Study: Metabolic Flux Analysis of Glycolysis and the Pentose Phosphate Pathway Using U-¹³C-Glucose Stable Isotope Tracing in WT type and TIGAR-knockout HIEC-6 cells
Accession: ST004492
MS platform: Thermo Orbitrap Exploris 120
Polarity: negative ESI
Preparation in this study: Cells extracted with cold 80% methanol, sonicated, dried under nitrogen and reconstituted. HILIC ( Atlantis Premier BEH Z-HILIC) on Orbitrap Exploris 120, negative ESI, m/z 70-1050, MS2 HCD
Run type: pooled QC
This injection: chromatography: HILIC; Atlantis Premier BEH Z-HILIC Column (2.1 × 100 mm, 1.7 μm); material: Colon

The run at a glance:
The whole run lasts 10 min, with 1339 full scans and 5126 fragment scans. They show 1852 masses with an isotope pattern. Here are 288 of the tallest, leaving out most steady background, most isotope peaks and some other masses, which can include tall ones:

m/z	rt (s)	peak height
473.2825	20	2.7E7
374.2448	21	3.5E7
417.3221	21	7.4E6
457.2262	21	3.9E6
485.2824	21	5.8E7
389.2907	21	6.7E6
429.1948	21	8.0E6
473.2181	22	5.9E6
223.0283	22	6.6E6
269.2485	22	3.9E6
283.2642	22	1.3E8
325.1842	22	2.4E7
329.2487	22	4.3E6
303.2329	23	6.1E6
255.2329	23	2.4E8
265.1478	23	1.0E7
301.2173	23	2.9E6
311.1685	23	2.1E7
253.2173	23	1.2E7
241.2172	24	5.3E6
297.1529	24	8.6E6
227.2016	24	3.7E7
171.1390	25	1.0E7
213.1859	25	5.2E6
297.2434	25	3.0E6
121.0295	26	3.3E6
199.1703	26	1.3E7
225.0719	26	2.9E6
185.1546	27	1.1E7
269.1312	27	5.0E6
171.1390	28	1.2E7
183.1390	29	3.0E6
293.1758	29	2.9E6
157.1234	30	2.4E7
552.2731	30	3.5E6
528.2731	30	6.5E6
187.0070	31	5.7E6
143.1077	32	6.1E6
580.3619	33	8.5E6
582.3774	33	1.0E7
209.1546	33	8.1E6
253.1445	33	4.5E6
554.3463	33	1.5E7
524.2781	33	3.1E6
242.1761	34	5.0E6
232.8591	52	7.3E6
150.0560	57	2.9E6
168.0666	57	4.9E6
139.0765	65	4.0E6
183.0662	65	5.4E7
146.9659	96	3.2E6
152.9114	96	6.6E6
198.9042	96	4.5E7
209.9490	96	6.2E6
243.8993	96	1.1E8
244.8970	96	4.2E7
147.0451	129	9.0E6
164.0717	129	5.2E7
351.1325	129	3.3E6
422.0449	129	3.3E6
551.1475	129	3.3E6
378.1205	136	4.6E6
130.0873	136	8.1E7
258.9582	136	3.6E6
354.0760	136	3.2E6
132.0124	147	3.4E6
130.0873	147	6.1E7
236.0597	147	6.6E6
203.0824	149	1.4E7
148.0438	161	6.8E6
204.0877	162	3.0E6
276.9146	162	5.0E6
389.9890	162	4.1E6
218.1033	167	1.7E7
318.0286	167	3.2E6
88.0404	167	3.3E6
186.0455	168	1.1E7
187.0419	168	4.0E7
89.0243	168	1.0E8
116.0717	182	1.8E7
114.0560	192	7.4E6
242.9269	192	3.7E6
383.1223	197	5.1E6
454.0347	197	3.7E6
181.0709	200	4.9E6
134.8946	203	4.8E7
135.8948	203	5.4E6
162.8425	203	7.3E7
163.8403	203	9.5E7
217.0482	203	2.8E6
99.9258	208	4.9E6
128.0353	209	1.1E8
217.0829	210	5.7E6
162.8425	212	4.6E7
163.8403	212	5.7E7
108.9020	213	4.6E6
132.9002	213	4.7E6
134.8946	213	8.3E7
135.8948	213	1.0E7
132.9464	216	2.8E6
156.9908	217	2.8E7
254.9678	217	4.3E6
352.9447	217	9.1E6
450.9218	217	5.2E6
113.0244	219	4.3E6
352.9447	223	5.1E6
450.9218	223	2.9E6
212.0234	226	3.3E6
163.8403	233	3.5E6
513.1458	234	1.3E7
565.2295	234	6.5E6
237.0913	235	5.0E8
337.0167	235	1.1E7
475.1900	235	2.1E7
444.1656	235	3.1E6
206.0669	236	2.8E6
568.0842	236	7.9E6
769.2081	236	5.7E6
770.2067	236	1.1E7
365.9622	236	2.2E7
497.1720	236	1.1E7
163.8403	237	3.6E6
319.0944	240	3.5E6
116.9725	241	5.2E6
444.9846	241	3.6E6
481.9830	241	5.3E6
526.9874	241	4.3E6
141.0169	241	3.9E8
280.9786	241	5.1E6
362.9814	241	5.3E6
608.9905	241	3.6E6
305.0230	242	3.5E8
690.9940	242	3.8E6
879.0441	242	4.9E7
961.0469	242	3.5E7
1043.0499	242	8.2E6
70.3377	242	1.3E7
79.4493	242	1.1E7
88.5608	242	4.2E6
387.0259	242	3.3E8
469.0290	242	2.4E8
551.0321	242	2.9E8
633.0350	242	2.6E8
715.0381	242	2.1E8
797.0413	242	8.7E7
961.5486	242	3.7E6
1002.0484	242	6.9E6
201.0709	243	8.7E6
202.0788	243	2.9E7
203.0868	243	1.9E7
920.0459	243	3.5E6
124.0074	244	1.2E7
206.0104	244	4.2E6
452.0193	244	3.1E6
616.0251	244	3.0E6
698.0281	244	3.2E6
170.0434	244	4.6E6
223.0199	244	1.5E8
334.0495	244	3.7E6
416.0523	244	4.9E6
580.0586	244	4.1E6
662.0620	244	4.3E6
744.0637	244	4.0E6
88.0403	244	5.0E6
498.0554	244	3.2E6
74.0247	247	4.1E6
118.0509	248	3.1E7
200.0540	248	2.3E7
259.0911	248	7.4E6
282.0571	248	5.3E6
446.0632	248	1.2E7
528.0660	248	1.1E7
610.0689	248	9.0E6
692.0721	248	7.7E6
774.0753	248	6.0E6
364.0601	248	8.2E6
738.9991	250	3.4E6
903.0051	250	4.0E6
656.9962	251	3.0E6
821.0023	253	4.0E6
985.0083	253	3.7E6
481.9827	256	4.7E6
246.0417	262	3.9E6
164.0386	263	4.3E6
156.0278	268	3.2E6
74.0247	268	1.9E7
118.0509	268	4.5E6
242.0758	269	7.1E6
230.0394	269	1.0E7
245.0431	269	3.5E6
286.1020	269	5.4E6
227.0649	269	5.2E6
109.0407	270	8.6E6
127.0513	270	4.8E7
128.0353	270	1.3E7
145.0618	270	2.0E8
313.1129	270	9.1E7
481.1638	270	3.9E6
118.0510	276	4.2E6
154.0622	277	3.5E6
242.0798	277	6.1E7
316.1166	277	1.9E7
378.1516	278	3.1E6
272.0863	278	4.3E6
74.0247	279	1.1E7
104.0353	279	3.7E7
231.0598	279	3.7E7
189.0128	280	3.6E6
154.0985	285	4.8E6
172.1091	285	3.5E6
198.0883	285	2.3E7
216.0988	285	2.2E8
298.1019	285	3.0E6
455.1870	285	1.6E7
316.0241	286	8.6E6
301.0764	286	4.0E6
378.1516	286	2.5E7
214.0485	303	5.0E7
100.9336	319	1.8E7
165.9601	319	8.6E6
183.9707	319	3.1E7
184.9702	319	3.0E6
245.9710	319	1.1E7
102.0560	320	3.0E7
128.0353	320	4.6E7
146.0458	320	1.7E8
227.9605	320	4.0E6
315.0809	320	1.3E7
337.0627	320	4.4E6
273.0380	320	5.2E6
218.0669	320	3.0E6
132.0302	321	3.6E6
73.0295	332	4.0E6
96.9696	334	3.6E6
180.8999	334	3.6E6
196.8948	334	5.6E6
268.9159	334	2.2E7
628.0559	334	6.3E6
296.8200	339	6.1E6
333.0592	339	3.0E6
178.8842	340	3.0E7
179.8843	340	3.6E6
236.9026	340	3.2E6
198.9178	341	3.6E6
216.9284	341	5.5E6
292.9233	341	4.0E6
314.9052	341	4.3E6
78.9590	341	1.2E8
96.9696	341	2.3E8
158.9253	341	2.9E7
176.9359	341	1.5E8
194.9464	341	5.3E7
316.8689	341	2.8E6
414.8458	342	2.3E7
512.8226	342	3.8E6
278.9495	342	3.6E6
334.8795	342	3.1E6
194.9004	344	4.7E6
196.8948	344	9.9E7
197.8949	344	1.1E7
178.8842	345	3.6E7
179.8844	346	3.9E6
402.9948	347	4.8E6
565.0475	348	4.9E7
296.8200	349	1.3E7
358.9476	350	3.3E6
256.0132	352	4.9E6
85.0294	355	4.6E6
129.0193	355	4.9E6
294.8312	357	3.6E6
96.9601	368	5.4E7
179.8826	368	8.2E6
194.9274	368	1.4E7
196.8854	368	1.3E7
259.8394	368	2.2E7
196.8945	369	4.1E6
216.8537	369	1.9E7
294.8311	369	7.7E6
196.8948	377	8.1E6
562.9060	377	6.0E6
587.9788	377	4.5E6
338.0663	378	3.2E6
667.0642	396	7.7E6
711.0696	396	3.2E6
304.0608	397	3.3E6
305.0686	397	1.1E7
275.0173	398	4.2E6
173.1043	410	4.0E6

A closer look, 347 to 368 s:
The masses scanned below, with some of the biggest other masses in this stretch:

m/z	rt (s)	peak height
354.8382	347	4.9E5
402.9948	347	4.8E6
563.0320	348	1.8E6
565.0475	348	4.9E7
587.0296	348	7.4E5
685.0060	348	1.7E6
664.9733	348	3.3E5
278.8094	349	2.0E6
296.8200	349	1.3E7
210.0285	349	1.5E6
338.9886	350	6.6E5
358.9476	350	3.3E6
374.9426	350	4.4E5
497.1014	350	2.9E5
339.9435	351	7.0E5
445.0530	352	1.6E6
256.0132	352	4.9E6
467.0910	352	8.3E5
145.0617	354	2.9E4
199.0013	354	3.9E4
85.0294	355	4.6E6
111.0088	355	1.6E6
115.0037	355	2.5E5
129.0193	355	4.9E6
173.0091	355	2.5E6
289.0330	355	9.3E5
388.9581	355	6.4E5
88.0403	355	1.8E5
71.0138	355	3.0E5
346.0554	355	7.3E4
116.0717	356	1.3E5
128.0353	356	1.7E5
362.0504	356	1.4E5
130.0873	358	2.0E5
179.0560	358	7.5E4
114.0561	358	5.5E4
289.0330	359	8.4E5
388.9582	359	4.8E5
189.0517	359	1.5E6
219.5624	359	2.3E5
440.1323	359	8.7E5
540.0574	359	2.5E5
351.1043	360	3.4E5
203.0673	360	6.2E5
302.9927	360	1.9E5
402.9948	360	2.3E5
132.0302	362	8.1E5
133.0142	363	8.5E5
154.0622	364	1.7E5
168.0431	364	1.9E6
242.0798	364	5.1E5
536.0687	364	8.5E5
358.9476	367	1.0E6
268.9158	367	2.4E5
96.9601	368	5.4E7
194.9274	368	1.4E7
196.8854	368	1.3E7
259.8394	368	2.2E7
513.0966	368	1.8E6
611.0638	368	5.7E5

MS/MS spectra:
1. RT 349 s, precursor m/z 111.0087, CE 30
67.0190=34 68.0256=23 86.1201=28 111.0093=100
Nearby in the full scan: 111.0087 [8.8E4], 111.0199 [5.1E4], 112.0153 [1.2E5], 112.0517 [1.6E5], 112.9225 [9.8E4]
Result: Likely formula C5H4O3 ([M-H]-, ion C5H3O3-).

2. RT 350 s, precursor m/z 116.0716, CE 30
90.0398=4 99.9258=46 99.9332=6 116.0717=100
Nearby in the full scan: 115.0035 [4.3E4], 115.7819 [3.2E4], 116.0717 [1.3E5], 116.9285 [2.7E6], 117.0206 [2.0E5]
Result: Composition C5H10NO2-; not identified further.

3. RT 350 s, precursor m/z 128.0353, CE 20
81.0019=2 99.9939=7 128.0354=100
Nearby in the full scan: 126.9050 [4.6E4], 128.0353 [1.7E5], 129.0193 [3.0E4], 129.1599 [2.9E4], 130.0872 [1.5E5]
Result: Composition C5H6NO3-; not identified further. A better scan would help confirm this.

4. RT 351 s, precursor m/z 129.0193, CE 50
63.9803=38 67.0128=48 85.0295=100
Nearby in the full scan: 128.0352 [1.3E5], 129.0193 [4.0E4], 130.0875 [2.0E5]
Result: Likely formula C5H6O4 ([M-H]-, ion C5H5O4-). (p = 0.97).
Assigned peaks:
- 85.0295 C4H5O2-

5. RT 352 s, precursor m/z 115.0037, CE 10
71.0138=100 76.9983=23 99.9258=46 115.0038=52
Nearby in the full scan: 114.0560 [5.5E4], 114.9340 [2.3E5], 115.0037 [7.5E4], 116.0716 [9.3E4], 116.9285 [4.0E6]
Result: Likely formula C4H4O4 ([M-H]-, ion C4H3O4-). (p = 0.97).
Assigned peaks:
- 115.0038 precursor
- 71.0138 C3H3O2-
Chance of each structure for C4H4O4 [M-H]-:
- Fumaric acid, O=C(O)C=CC(=O)O 21%
- 2-methyl-3-oxooxirane-2-carboxylic acid, CC1(C(=O)O)OC1=O 5%
- 3-hydroxy-4-oxobut-2-enoic acid, O=CC(O)=CC(=O)O 5%
- something else 69%

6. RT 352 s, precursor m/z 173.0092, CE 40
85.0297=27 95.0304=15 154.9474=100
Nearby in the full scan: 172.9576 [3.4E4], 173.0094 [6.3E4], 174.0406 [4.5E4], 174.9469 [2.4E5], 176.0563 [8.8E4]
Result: Likely formula C6H6O6 ([M-H]-, ion C6H5O6-). Much of the strong signal is not assigned to this ion.

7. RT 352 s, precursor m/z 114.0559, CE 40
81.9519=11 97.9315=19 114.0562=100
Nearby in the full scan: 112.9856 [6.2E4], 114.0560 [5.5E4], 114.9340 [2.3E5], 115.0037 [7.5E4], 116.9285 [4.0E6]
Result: Ion formula probably C5H8NO2-. A better scan would help confirm this.

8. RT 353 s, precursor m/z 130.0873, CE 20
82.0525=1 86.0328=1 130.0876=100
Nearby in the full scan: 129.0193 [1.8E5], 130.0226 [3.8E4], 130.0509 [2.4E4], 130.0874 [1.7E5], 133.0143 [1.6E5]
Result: Composition C6H12NO2-; not identified further. A better scan would help confirm this.

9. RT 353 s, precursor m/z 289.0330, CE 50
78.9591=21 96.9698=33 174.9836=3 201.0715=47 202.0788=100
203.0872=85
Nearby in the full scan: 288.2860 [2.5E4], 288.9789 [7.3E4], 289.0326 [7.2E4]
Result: Ion formula probably C7H14O10P-. This ion alone may not settle the call. Much of the strong signal is not assigned to this ion. The spectrum may be mixed.

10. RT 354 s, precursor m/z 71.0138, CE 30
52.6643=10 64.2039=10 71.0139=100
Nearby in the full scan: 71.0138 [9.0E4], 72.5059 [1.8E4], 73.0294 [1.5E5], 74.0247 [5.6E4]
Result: Composition C3H3O2-; not identified further. Possibly formed in the source.

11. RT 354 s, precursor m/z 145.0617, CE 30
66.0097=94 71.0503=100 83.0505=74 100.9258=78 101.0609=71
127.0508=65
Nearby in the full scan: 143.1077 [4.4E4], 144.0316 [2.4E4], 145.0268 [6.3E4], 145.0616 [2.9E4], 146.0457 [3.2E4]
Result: Likely formula C5H10N2O3 ([M-H]-, ion C5H9N2O3-). The spectrum may be mixed.

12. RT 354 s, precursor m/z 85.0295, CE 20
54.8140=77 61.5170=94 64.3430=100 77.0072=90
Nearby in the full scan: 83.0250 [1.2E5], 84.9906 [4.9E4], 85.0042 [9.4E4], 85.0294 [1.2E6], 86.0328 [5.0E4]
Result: Comes out with scan 4, whose fragments include this mass, so it may be a piece formed before the scan. From this scan alone: Composition C4H5O2-; not identified further. Possibly formed in the source. Much of the strong signal is not assigned to this ion.

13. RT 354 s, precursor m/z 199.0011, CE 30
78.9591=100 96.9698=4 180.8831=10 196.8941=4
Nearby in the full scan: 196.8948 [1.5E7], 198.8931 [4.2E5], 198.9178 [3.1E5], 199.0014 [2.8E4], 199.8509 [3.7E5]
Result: Likely formula C4H9O7P ([M-H]-, ion C4H8O7P-). (p = 0.75) The spectrum may be mixed.
Assigned peaks:
- 96.9698 H2O4P-
- 78.9591 O3P-
Chance of each structure for C4H9O7P [M-H]-:
- Erythrose 4-phosphate, O=CC(O)C(O)COP(=O)(O)O 17%
- 3-hydroxy-2-phosphonooxybutanoic acid, CC(O)C(OP(=O)(O)O)C(=O)O 6%
- [(3R,4S)-3,4-dihydroxyoxolan-2-yl] dihydrogen phosphate, O=P(O)(O)OC1OCC(O)C1O 6%
- something else 71%

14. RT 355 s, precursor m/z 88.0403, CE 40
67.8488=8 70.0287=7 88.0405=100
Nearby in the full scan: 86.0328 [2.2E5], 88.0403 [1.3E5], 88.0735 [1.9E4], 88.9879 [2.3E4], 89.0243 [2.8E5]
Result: Ion formula probably C3H6NO2-. A better scan would help confirm this.

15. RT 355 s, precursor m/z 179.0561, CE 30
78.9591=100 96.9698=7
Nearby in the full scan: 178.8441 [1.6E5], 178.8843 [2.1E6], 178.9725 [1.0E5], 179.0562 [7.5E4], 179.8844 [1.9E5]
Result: Ion formula probably C6H11O6-. Much of the strong signal is not assigned to this ion. The spectrum may be mixed.

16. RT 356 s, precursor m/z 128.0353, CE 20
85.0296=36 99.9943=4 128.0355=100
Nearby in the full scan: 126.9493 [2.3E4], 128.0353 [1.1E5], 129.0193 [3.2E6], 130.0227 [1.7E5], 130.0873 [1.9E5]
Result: [M-H]- of C5H7NO3; best candidate, uncertain: dimethadione, CC1(C)OC(=O)N=C1O. (p = 0.52).
Assigned peaks:
- 128.0355 precursor
- 85.0296 C4H5O2-
Chance of each structure for C5H7NO3 [M-H]-:
- dimethadione, CC1(C)OC(=O)N=C1O 52%
- 4-hydroxypiperidine-2,6-dione, O=C1CC(O)CC(=O)N1 10%
- 6-methyl-1,3-oxazinane-2,4-dione, CC1CC(=O)NC(=O)O1 6%
- formamido 2-methylprop-2-enoate, C=C(C)C(=O)ONC=O 3%
- something else 29%

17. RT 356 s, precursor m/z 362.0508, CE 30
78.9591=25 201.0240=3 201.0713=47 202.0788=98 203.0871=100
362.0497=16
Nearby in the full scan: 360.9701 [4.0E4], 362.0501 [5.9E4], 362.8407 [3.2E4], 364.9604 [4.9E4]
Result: Formula candidates: C17H11ClF2N3O2- 0.63. The first would be C17H12ClF2N3O2 as [M-H]-. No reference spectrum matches.

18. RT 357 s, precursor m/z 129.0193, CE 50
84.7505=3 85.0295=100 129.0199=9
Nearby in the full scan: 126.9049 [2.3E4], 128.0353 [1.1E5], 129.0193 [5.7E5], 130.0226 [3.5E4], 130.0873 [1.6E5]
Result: Composition C5H5O4-; not identified further. This ion alone may not settle the call. (p = 0.98).
Assigned peaks:
- 129.0199 precursor
- 85.0295 C4H5O2-

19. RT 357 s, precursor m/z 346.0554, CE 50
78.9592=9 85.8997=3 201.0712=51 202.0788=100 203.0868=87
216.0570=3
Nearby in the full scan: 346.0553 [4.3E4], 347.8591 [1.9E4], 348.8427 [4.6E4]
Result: Ion formula probably C10H13N5O7P-. Much of the strong signal is not assigned to this ion.

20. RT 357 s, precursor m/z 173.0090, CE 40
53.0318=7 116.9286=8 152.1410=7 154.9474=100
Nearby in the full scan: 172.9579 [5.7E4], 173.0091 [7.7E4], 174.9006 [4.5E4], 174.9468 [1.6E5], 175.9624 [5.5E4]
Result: Composition C6H5O6-; not identified further. A better scan would help confirm this. Much of the strong signal is not assigned to this ion.

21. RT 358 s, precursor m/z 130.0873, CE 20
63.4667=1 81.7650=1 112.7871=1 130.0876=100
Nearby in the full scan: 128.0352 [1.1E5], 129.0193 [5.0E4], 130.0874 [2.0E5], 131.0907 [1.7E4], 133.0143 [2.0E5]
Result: Composition C6H12NO2-; not identified further. A better scan would help confirm this.

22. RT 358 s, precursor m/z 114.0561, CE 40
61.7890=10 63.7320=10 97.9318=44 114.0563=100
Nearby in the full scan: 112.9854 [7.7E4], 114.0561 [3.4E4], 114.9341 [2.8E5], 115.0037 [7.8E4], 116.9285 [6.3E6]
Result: Ion formula probably C5H8NO2-. A better scan would help confirm this.

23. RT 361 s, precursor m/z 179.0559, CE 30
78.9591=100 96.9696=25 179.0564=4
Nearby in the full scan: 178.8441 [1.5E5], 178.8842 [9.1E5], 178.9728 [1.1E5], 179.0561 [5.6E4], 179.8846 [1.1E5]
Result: Ion formula probably C6H11O6-. Much of the strong signal is not assigned to this ion. The spectrum may be mixed.

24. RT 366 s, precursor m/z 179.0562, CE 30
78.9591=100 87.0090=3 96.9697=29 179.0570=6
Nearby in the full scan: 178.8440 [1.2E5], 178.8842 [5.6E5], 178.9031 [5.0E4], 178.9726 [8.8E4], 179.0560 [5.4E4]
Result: Ion formula probably C6H11O6-. Much of the strong signal is not assigned to this ion. The spectrum may be mixed.

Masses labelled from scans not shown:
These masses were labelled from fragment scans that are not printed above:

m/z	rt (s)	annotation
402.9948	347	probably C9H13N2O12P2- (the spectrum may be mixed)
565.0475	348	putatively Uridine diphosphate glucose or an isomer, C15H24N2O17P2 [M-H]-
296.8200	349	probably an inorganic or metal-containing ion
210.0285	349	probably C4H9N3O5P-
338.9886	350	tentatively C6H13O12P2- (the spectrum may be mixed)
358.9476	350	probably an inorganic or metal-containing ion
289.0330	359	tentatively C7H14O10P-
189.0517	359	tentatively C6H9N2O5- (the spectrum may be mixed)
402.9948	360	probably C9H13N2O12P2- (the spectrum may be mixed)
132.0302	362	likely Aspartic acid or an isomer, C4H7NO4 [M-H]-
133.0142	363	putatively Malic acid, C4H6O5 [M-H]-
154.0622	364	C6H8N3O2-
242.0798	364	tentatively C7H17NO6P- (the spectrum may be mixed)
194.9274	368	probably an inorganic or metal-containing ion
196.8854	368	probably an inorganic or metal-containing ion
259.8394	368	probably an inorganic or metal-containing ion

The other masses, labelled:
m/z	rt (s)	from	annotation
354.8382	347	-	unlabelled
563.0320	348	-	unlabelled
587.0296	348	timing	probably [M+Na-2H]- of the molecule that gives 565.0475 (putatively Uridine diphosphate glucose or an isomer)
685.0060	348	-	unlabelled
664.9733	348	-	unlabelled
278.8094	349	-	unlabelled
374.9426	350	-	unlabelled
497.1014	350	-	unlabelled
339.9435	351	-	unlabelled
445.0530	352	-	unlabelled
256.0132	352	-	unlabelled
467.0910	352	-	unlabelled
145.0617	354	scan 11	probably C5H10N2O3 [M-H]- (the spectrum may be mixed)
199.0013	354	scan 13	probably C4H9O7P [M-H]- (the spectrum may be mixed)
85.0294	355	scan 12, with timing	C4H5O2-, probably an in-source fragment of the molecule that gives 129.0193 (C5H6O4)
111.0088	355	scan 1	probably C5H4O3 [M-H]-
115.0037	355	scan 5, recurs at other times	probably C4H4O4 [M-H]- (perhaps background, or a peak's tail)
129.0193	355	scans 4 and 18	probably C5H6O4 [M-H]-
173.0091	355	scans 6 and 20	probably C6H6O6 [M-H]- (the spectrum may be mixed)
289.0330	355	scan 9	tentatively C7H14O10P- (the spectrum may be mixed)
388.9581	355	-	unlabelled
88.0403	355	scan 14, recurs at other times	tentatively C3H6NO2- (perhaps background, or a peak's tail)
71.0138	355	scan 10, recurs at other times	probably C3H3O2- (perhaps background, or a peak's tail)
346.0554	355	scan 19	tentatively C10H13N5O7P- (the spectrum may be mixed)
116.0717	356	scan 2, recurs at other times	probably C5H10NO2- (perhaps background, or a peak's tail)
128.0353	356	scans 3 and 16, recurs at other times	tentatively dimethadione, C5H7NO3 [M-H]- (perhaps background, or a peak's tail)
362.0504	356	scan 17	unlabelled
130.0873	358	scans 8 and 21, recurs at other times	probably C6H12NO2- (perhaps background, or a peak's tail)
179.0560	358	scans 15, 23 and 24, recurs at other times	tentatively C6H11O6- (the spectrum may be mixed) (perhaps background, or a peak's tail)
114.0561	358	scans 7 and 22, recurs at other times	tentatively C5H8NO2- (perhaps background, or a peak's tail)
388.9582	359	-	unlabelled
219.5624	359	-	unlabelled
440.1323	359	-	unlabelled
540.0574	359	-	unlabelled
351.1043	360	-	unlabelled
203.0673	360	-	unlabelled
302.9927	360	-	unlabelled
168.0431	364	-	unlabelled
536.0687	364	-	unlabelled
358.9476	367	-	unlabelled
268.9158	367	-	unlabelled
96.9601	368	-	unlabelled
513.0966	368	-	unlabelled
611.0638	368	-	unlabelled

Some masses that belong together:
- At 348 s, 2 masses probably come from one molecule, putatively Uridine diphosphate glucose or an isomer (C15H24N2O17P2): 565.0475 [M-H]- and 587.0296 [M+Na-2H]-.
- At 355 s, 2 masses probably come from one molecule, C5H6O4: 129.0193 [M-H]- and 85.0294 fragment.